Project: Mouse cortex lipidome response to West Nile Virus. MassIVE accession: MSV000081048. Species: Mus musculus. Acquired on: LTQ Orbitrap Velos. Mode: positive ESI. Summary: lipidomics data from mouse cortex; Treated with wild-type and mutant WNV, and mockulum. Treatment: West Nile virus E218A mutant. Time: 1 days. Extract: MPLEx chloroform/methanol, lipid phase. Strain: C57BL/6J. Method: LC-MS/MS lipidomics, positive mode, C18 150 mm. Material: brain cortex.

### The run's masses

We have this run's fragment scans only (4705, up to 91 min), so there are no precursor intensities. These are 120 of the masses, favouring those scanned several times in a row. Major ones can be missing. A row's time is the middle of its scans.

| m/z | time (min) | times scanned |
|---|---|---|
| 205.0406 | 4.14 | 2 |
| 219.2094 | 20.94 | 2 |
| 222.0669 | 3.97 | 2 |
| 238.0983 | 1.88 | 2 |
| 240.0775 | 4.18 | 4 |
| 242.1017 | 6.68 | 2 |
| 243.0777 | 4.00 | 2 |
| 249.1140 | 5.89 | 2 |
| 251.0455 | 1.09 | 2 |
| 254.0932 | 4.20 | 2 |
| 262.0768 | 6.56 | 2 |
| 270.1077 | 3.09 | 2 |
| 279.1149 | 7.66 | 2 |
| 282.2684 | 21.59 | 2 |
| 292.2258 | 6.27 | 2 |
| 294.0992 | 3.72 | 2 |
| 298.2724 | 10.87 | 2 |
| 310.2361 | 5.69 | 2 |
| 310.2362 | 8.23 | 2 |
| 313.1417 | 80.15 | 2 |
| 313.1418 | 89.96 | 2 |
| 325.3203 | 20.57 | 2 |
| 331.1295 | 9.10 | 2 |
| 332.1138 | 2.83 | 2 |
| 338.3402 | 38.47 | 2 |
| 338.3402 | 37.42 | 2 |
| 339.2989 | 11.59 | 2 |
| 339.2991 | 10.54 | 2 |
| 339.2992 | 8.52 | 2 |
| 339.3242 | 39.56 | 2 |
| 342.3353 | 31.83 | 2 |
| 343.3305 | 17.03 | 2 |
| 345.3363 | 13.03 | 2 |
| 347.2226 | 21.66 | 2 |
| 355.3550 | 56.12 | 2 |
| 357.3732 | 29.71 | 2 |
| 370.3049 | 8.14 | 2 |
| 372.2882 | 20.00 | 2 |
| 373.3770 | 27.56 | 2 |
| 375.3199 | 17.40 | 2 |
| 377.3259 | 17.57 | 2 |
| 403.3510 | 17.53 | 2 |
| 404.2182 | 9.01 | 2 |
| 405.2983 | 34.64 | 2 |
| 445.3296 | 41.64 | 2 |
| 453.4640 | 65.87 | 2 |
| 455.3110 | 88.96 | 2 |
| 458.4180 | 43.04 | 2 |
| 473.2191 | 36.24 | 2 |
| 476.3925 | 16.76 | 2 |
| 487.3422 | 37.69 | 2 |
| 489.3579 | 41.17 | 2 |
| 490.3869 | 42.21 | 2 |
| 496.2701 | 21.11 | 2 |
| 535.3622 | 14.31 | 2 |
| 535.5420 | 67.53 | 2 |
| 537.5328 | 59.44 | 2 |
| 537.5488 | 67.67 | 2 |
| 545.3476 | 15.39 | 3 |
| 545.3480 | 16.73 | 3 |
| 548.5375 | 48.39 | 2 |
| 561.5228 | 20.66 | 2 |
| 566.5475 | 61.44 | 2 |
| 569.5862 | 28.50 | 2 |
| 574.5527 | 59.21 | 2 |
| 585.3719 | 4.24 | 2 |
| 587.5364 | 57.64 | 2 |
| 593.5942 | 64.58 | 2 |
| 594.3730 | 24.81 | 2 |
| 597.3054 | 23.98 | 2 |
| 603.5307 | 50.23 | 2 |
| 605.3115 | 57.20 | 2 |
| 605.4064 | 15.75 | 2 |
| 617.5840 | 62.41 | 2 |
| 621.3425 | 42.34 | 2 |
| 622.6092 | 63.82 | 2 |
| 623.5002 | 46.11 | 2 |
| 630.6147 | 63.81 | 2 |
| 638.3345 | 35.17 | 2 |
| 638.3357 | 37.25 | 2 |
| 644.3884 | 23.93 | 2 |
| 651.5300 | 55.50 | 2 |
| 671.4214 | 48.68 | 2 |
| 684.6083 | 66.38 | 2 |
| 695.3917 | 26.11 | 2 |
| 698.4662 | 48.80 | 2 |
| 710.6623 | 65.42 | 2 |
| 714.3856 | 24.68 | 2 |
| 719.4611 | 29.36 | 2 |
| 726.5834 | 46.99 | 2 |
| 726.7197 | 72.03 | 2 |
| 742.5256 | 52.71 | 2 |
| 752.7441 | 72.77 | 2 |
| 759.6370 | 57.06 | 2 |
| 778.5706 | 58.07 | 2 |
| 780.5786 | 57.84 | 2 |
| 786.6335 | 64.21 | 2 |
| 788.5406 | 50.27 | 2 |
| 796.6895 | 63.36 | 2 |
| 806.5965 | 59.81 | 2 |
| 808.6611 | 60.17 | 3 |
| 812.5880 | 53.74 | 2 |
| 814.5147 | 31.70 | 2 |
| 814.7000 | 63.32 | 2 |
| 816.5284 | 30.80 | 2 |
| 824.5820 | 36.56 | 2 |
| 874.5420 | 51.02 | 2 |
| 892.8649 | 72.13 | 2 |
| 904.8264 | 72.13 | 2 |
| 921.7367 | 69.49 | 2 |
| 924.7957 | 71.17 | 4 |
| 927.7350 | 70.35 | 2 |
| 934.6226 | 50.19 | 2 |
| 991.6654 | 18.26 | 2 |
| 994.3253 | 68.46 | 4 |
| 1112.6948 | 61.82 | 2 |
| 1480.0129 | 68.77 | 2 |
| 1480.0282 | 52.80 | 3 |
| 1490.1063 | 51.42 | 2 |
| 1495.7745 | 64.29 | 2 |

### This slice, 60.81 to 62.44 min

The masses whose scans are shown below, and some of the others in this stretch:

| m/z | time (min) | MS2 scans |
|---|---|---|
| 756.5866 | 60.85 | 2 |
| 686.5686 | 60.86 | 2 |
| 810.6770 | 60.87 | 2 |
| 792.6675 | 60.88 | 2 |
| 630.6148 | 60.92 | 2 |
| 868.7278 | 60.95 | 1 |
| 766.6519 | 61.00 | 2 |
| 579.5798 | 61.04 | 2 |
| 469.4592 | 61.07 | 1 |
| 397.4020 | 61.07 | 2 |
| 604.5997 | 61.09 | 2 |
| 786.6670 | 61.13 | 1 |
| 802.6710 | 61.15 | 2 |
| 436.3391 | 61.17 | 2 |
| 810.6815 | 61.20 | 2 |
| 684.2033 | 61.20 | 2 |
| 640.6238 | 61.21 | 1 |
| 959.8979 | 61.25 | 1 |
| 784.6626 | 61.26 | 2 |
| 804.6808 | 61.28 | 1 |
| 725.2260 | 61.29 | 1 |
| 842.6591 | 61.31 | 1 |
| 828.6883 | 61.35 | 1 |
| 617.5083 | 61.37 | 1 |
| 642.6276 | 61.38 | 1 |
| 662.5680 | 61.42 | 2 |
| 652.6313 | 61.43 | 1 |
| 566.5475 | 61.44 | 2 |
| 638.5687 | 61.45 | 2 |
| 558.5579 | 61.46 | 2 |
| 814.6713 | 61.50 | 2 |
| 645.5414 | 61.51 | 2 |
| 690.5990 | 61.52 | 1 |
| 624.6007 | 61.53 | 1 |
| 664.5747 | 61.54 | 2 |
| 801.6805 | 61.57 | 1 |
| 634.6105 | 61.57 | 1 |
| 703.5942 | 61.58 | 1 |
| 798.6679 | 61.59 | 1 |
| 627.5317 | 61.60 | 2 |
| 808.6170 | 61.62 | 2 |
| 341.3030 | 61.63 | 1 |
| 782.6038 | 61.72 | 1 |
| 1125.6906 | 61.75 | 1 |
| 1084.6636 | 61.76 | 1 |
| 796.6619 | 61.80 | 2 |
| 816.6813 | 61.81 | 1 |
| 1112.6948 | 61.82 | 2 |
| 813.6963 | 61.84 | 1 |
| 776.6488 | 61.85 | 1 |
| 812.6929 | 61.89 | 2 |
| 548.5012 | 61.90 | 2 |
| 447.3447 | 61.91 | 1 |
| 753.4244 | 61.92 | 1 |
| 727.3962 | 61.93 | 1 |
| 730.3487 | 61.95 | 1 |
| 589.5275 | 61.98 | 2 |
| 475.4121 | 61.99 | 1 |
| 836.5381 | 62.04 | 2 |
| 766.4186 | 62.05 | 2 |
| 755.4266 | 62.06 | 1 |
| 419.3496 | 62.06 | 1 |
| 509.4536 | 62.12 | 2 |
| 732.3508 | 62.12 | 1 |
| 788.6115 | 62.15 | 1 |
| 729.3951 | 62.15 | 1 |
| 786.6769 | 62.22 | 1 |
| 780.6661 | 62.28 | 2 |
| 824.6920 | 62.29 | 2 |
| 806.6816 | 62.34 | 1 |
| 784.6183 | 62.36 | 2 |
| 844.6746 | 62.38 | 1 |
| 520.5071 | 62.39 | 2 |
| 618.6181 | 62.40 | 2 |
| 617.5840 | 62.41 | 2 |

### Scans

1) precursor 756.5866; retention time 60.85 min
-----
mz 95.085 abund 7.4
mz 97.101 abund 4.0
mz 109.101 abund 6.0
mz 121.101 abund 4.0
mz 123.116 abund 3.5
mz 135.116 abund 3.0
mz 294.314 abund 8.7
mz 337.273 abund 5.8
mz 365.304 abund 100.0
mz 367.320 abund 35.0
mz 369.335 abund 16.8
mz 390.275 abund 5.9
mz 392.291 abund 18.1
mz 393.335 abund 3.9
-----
C43H83NO7P+; most likely C43H82NO7P as [M+H]+. No structure assigned. Likely class: Glycerophospholipids.
Peak assignments: 95.085 C7H11+ | 109.101 C8H13+ | 294.314 C20H40N+ | 337.273 C21H37O3+ | 365.304 C23H41O3+ | 367.320 C23H43O3+ | 369.335 C23H45O3+ | 390.275 C20H41NO4P+ | 392.291 C20H43NO4P+

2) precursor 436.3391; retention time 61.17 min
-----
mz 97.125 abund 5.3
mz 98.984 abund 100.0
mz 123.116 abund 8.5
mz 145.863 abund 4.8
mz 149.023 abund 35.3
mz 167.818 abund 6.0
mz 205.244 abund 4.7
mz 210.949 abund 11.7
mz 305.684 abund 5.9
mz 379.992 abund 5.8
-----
Tentative composition C26H46NO4+. Some main peaks are unassigned, so the spectrum may be mixed.

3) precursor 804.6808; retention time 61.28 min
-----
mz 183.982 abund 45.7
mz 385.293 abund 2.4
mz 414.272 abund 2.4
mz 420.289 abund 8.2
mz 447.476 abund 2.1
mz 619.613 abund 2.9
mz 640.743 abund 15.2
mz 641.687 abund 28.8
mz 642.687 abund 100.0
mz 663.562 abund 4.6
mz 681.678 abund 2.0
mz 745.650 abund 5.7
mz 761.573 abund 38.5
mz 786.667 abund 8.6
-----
Tentative composition C46H95NO7P+. A better scan would help confirm this.

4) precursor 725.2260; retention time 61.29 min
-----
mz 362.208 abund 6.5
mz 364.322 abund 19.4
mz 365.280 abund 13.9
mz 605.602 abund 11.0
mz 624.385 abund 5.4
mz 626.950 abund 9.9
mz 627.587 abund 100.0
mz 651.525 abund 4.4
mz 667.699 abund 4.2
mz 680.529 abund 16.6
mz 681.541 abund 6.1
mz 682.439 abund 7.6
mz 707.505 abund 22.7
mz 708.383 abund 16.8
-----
Tentative composition C33H41O18+. A better scan would help confirm this. Some main peaks are unassigned, so the spectrum may be mixed.

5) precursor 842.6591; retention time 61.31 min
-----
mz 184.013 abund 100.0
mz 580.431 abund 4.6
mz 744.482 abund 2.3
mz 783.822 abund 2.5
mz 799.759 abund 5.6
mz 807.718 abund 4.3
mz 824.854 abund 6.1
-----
Tentative composition C48H93NO8P+. A better scan would help confirm this.
Peak assignments: 580.431 C30H63NO7P+

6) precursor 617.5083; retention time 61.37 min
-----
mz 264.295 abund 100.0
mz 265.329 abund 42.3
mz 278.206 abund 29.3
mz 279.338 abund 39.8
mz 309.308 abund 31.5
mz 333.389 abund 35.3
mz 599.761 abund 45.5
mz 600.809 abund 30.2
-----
Composition C37H70NaO5+; not identified further. A better scan would help confirm this.

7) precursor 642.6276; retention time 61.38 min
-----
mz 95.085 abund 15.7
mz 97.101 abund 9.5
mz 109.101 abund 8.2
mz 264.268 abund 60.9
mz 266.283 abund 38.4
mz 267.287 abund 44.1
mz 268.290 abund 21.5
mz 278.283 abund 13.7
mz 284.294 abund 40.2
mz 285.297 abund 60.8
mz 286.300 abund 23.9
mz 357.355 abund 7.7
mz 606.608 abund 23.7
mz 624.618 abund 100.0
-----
Mass differences fit H2O to 624.618, 2 H2O to 606.608. Low-mass fragments fit 109.101 C8H13+, 97.101 C7H13+, 95.085 C7H11+.

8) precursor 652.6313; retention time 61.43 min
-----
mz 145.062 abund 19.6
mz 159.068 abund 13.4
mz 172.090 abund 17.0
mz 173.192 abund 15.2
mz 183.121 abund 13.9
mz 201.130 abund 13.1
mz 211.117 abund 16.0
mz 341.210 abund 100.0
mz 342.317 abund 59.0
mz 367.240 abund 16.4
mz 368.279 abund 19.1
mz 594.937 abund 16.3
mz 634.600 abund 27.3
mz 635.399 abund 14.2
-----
No confident match or formula.

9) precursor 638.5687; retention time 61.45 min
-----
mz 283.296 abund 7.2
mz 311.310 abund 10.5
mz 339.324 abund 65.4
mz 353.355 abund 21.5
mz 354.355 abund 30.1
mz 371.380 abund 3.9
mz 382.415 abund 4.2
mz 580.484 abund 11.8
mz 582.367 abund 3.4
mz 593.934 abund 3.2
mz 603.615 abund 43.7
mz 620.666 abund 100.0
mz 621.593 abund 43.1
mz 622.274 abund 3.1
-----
Tentative composition C39H76NO5+. A better scan would help confirm this. Some main peaks are unassigned, so the spectrum may be mixed.

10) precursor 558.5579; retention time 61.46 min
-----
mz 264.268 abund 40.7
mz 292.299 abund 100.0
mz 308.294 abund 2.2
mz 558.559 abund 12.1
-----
C38H72NO+; most likely C38H75NO3 as [M+H-2H2O]+. No structure assigned.
Peak assignments: 264.268 C18H34N+ | 292.299 C20H38N+ | 558.559 precursor

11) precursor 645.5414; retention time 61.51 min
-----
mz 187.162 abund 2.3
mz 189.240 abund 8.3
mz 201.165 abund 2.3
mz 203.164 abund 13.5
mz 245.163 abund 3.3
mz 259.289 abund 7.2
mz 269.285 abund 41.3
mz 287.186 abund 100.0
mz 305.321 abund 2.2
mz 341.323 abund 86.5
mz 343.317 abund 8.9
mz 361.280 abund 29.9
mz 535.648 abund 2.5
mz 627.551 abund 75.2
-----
Tentative composition C41H73O5+. A better scan would help confirm this.

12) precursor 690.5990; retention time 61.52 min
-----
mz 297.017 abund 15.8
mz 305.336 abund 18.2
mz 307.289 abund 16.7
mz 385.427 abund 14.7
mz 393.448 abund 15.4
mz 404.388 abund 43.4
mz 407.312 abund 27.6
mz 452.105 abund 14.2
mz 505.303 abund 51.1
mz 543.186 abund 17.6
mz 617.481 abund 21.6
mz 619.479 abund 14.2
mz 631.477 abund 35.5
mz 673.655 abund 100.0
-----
Tentative composition C43H80NO5+.

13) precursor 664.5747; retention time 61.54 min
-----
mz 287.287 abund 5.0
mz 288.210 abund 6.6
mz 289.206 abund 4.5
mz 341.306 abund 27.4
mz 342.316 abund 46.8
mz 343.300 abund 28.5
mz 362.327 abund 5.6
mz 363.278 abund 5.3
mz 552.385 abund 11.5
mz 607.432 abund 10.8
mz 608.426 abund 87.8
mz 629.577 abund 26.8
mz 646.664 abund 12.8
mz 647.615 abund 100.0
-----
Tentative composition C41H76NO5+. What was isolated is the M+2 isotope of that ion.

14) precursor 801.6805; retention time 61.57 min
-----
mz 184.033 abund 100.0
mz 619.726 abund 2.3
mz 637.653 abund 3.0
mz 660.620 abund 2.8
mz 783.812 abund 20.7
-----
Tentative composition C46H94N2O6P+. A better scan would help confirm this.

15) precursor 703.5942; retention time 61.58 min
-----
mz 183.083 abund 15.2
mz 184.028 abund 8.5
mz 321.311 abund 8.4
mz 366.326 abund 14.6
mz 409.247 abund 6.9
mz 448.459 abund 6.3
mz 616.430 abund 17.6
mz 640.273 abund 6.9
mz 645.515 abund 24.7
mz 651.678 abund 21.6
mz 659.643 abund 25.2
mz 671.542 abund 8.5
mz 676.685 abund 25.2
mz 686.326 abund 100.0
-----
Tentative composition C43H79N2O5+. This ion alone may not settle the call.

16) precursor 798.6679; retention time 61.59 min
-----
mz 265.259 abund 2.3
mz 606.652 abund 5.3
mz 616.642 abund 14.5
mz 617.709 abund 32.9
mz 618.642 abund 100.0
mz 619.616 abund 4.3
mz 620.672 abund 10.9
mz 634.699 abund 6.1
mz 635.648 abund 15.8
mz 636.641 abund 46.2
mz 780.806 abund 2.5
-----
Tentative composition C47H90NO8+. What was isolated is the M+2 isotope of that ion.

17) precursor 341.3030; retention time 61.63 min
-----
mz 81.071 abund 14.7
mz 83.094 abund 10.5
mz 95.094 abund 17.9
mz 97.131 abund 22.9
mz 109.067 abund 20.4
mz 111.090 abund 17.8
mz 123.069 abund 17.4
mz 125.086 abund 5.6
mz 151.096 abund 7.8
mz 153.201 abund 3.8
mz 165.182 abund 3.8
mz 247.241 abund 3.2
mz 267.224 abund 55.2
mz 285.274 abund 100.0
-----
Composition C21H41O3+; not identified further. A better scan would help confirm this. Some main peaks are unassigned, so the spectrum may be mixed.

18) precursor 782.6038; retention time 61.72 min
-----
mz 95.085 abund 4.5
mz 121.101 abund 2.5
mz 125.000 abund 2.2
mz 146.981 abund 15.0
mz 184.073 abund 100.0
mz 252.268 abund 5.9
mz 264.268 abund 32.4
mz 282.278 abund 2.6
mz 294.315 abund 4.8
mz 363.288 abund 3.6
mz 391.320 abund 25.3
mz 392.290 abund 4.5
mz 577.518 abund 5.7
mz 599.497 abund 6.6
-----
Tentative composition C45H85NO7P+.
Peak assignments: 95.085 C7H11+ | 184.073 C5H15NO4P+ | 252.268 C17H34N+ | 264.268 C18H34N+ | 294.315 C20H40N+ | 391.320 C25H43O3+ | 392.290 C20H43NO4P+ | 577.518 C37H69O4+

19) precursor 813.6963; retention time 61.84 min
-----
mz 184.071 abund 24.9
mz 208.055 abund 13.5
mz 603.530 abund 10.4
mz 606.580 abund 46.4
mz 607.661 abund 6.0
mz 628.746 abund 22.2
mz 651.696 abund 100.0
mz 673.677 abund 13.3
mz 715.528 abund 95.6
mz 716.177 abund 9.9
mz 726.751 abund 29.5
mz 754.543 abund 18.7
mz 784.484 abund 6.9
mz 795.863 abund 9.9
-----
Tentative composition C48H94NO8+. What was isolated is the M+1 isotope of that ion.

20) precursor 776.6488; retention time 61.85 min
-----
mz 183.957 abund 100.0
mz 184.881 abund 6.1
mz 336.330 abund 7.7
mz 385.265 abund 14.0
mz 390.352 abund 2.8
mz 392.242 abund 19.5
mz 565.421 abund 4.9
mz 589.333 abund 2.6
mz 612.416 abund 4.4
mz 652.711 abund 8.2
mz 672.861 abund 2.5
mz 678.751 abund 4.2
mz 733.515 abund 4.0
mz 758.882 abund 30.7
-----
Tentative composition C44H91NO7P+. A better scan would help confirm this.

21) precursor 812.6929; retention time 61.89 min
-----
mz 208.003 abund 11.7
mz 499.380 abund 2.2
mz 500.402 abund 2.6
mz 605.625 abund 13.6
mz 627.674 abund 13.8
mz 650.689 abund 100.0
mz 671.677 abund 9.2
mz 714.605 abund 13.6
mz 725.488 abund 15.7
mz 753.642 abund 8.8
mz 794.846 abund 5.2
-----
Composition C48H94NO8+; not identified further. A better scan would help confirm this.

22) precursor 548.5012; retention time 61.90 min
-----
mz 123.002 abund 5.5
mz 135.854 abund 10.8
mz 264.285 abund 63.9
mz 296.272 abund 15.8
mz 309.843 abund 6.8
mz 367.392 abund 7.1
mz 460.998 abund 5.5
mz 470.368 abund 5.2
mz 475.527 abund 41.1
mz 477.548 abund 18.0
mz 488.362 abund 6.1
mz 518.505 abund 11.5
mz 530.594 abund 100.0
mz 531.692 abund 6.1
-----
Tentative composition C35H66NO3+. A better scan would help confirm this. Some main peaks are unassigned, so the spectrum may be mixed.

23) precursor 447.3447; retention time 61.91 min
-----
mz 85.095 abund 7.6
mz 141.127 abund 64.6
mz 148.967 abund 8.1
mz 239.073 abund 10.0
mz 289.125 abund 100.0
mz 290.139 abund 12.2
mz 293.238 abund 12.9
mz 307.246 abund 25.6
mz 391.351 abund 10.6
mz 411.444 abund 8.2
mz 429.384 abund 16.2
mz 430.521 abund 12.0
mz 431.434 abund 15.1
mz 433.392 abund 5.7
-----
Tentative composition C28H47O4+. Some main peaks are unassigned, so the spectrum may be mixed.

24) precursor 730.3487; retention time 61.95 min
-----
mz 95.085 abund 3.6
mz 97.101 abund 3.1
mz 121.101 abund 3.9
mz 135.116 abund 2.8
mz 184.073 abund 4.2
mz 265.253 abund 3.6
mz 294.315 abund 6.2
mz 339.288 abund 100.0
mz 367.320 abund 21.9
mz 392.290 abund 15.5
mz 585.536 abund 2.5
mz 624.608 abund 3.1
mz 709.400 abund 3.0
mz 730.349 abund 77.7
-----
Formula candidates: C49H48NO5+ 0.09.

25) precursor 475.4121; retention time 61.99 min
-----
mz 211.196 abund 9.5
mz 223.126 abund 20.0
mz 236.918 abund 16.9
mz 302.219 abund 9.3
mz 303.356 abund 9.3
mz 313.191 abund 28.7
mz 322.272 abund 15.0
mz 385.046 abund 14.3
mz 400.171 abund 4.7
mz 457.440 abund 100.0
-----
Tentative composition C31H55O3+. A better scan would help confirm this. Some main peaks are unassigned, so the spectrum may be mixed.

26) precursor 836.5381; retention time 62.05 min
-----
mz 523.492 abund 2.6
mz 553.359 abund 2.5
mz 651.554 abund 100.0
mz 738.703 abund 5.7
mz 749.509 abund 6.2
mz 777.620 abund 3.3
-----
Composition C46H79NO10P+; not identified further. Likely class: Glycerophospholipids. A better scan would help confirm this.
Peak assignments: 651.554 C40H75O6+ | 749.509 C43H74O8P+ loss of C3H5NO2

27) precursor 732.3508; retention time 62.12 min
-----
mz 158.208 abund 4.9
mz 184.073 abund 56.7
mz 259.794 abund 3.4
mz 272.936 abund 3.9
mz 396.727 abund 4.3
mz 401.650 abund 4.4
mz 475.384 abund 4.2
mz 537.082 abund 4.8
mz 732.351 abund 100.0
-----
Formula candidates: C36H55NNaO13+ 0.09.

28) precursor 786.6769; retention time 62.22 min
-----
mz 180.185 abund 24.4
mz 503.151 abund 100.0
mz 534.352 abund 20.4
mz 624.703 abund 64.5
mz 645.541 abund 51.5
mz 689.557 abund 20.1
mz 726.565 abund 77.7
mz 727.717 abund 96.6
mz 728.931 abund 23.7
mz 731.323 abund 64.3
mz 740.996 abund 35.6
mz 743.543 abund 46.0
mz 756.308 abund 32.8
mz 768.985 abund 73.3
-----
Tentative composition C46H92NO8+. A better scan would help confirm this.

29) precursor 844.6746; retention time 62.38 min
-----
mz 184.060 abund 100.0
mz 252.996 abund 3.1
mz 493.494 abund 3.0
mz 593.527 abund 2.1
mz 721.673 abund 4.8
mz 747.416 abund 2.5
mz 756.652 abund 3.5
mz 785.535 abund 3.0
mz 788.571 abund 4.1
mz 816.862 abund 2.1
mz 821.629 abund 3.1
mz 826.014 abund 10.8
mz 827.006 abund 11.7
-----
C48H95NO8P+; most likely C48H94NO8P as [M+H]+. No structure assigned. A better scan would help confirm this.
Peak assignments: 184.060 C8H10NO4+

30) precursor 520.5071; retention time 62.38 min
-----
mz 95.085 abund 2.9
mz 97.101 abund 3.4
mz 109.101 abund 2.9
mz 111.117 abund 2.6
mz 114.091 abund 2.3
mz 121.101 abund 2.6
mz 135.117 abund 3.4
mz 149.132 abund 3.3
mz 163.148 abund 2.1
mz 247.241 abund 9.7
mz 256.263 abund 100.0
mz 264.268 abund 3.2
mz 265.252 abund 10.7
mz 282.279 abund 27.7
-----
Tentatively N-hexadecanoyloctadec-9-enamide, CCCCCCCCC=CCCCCCCCC(=O)NC(=O)CCCCCCCCCCCCCCC or a related isomer (C34H65NO2, [M+H]+).
Peak assignments: 247.241 C18H31+ | 256.263 C16H34NO+ | 265.252 C18H33O+ | 282.279 C18H36NO+

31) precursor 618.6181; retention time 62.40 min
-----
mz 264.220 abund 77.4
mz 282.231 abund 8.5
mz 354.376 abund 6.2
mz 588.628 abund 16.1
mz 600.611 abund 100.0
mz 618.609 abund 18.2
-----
Likely inorganic or metal-containing ion.

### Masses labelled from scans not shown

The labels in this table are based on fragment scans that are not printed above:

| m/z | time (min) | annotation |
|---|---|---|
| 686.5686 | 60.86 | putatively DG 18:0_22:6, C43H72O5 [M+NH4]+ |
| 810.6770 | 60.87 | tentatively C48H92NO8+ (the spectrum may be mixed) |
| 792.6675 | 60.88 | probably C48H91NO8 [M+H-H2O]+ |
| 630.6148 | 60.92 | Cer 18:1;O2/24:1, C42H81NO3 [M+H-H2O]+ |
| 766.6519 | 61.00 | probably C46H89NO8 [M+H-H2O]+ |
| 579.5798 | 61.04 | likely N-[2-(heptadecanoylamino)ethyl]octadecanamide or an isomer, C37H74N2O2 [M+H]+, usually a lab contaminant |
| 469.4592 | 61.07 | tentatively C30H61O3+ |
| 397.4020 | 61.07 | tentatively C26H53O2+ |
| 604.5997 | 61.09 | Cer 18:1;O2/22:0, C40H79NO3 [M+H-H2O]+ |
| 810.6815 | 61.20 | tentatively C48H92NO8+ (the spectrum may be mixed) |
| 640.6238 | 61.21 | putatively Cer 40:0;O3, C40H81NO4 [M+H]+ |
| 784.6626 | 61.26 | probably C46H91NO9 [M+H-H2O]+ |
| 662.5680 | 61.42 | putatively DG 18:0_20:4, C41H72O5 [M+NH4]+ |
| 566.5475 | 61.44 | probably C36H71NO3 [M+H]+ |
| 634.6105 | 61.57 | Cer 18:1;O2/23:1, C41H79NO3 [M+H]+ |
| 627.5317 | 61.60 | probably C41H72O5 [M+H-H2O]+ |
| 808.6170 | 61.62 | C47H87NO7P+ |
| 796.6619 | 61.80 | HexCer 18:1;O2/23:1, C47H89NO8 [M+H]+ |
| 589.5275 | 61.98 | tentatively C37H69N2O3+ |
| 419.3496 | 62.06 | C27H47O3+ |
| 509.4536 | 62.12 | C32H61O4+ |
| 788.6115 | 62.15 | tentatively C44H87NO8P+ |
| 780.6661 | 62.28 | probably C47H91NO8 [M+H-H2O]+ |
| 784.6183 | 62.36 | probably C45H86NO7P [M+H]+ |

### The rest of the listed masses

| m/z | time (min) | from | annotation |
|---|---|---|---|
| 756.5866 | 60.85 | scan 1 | probably C43H82NO7P [M+H]+ |
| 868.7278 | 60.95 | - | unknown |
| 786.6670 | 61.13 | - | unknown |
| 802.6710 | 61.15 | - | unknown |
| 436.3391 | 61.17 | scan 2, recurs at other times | tentatively C26H46NO4+ (the spectrum may be mixed) (perhaps background, or a peak's tail) |
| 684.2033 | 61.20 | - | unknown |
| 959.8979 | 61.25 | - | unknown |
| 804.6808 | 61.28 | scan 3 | tentatively C46H95NO7P+ |
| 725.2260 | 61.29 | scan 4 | tentatively C33H41O18+ (the spectrum may be mixed) |
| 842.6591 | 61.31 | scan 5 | tentatively C48H93NO8P+ |
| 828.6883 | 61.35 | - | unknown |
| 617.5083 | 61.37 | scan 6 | probably C37H70NaO5+ |
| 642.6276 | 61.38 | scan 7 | unknown |
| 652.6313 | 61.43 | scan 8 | unknown |
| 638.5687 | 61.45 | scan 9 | tentatively C39H76NO5+ (the spectrum may be mixed) |
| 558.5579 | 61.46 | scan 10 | probably C38H75NO3 [M+H-2H2O]+ |
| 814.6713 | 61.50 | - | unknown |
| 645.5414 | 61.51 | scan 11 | tentatively C41H73O5+ |
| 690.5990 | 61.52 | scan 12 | tentatively C43H80NO5+ |
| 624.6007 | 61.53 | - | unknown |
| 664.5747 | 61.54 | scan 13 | perhaps an isotope peak of C41H76NO5+ |
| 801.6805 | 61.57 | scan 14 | tentatively C46H94N2O6P+ |
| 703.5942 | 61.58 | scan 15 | tentatively C43H79N2O5+ |
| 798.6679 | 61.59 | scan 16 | perhaps an isotope peak of C47H90NO8+ |
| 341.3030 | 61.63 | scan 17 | probably C21H41O3+ (the spectrum may be mixed) |
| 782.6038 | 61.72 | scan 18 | tentatively C45H85NO7P+ |
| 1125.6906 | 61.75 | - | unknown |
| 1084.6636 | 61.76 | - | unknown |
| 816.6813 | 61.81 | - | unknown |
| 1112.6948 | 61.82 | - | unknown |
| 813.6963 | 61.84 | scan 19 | perhaps an isotope peak of C48H94NO8+ |
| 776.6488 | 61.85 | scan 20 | tentatively C44H91NO7P+ |
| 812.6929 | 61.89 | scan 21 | probably C48H94NO8+ |
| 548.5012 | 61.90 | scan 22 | tentatively C35H66NO3+ (the spectrum may be mixed) |
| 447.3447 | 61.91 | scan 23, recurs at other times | tentatively C28H47O4+ (the spectrum may be mixed) (perhaps background, or a peak's tail) |
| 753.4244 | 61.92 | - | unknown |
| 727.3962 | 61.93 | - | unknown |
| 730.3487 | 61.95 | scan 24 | unknown |
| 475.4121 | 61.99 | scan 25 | tentatively C31H55O3+ (the spectrum may be mixed) |
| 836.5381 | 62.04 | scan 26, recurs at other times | probably C46H79NO10P+ (perhaps background, or a peak's tail) |
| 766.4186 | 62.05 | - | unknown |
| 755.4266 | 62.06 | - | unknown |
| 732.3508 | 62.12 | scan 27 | unknown |
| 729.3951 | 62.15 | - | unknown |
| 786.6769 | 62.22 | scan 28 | tentatively C46H92NO8+ |
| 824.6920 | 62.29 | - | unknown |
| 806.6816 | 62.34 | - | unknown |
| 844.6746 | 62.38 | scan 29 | probably C48H94NO8P [M+H]+ |
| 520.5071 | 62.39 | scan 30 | tentatively N-hexadecanoyloctadec-9-enamide or an isomer, C34H65NO2 [M+H]+, usually a lab contaminant |
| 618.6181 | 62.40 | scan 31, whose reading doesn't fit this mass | unknown |
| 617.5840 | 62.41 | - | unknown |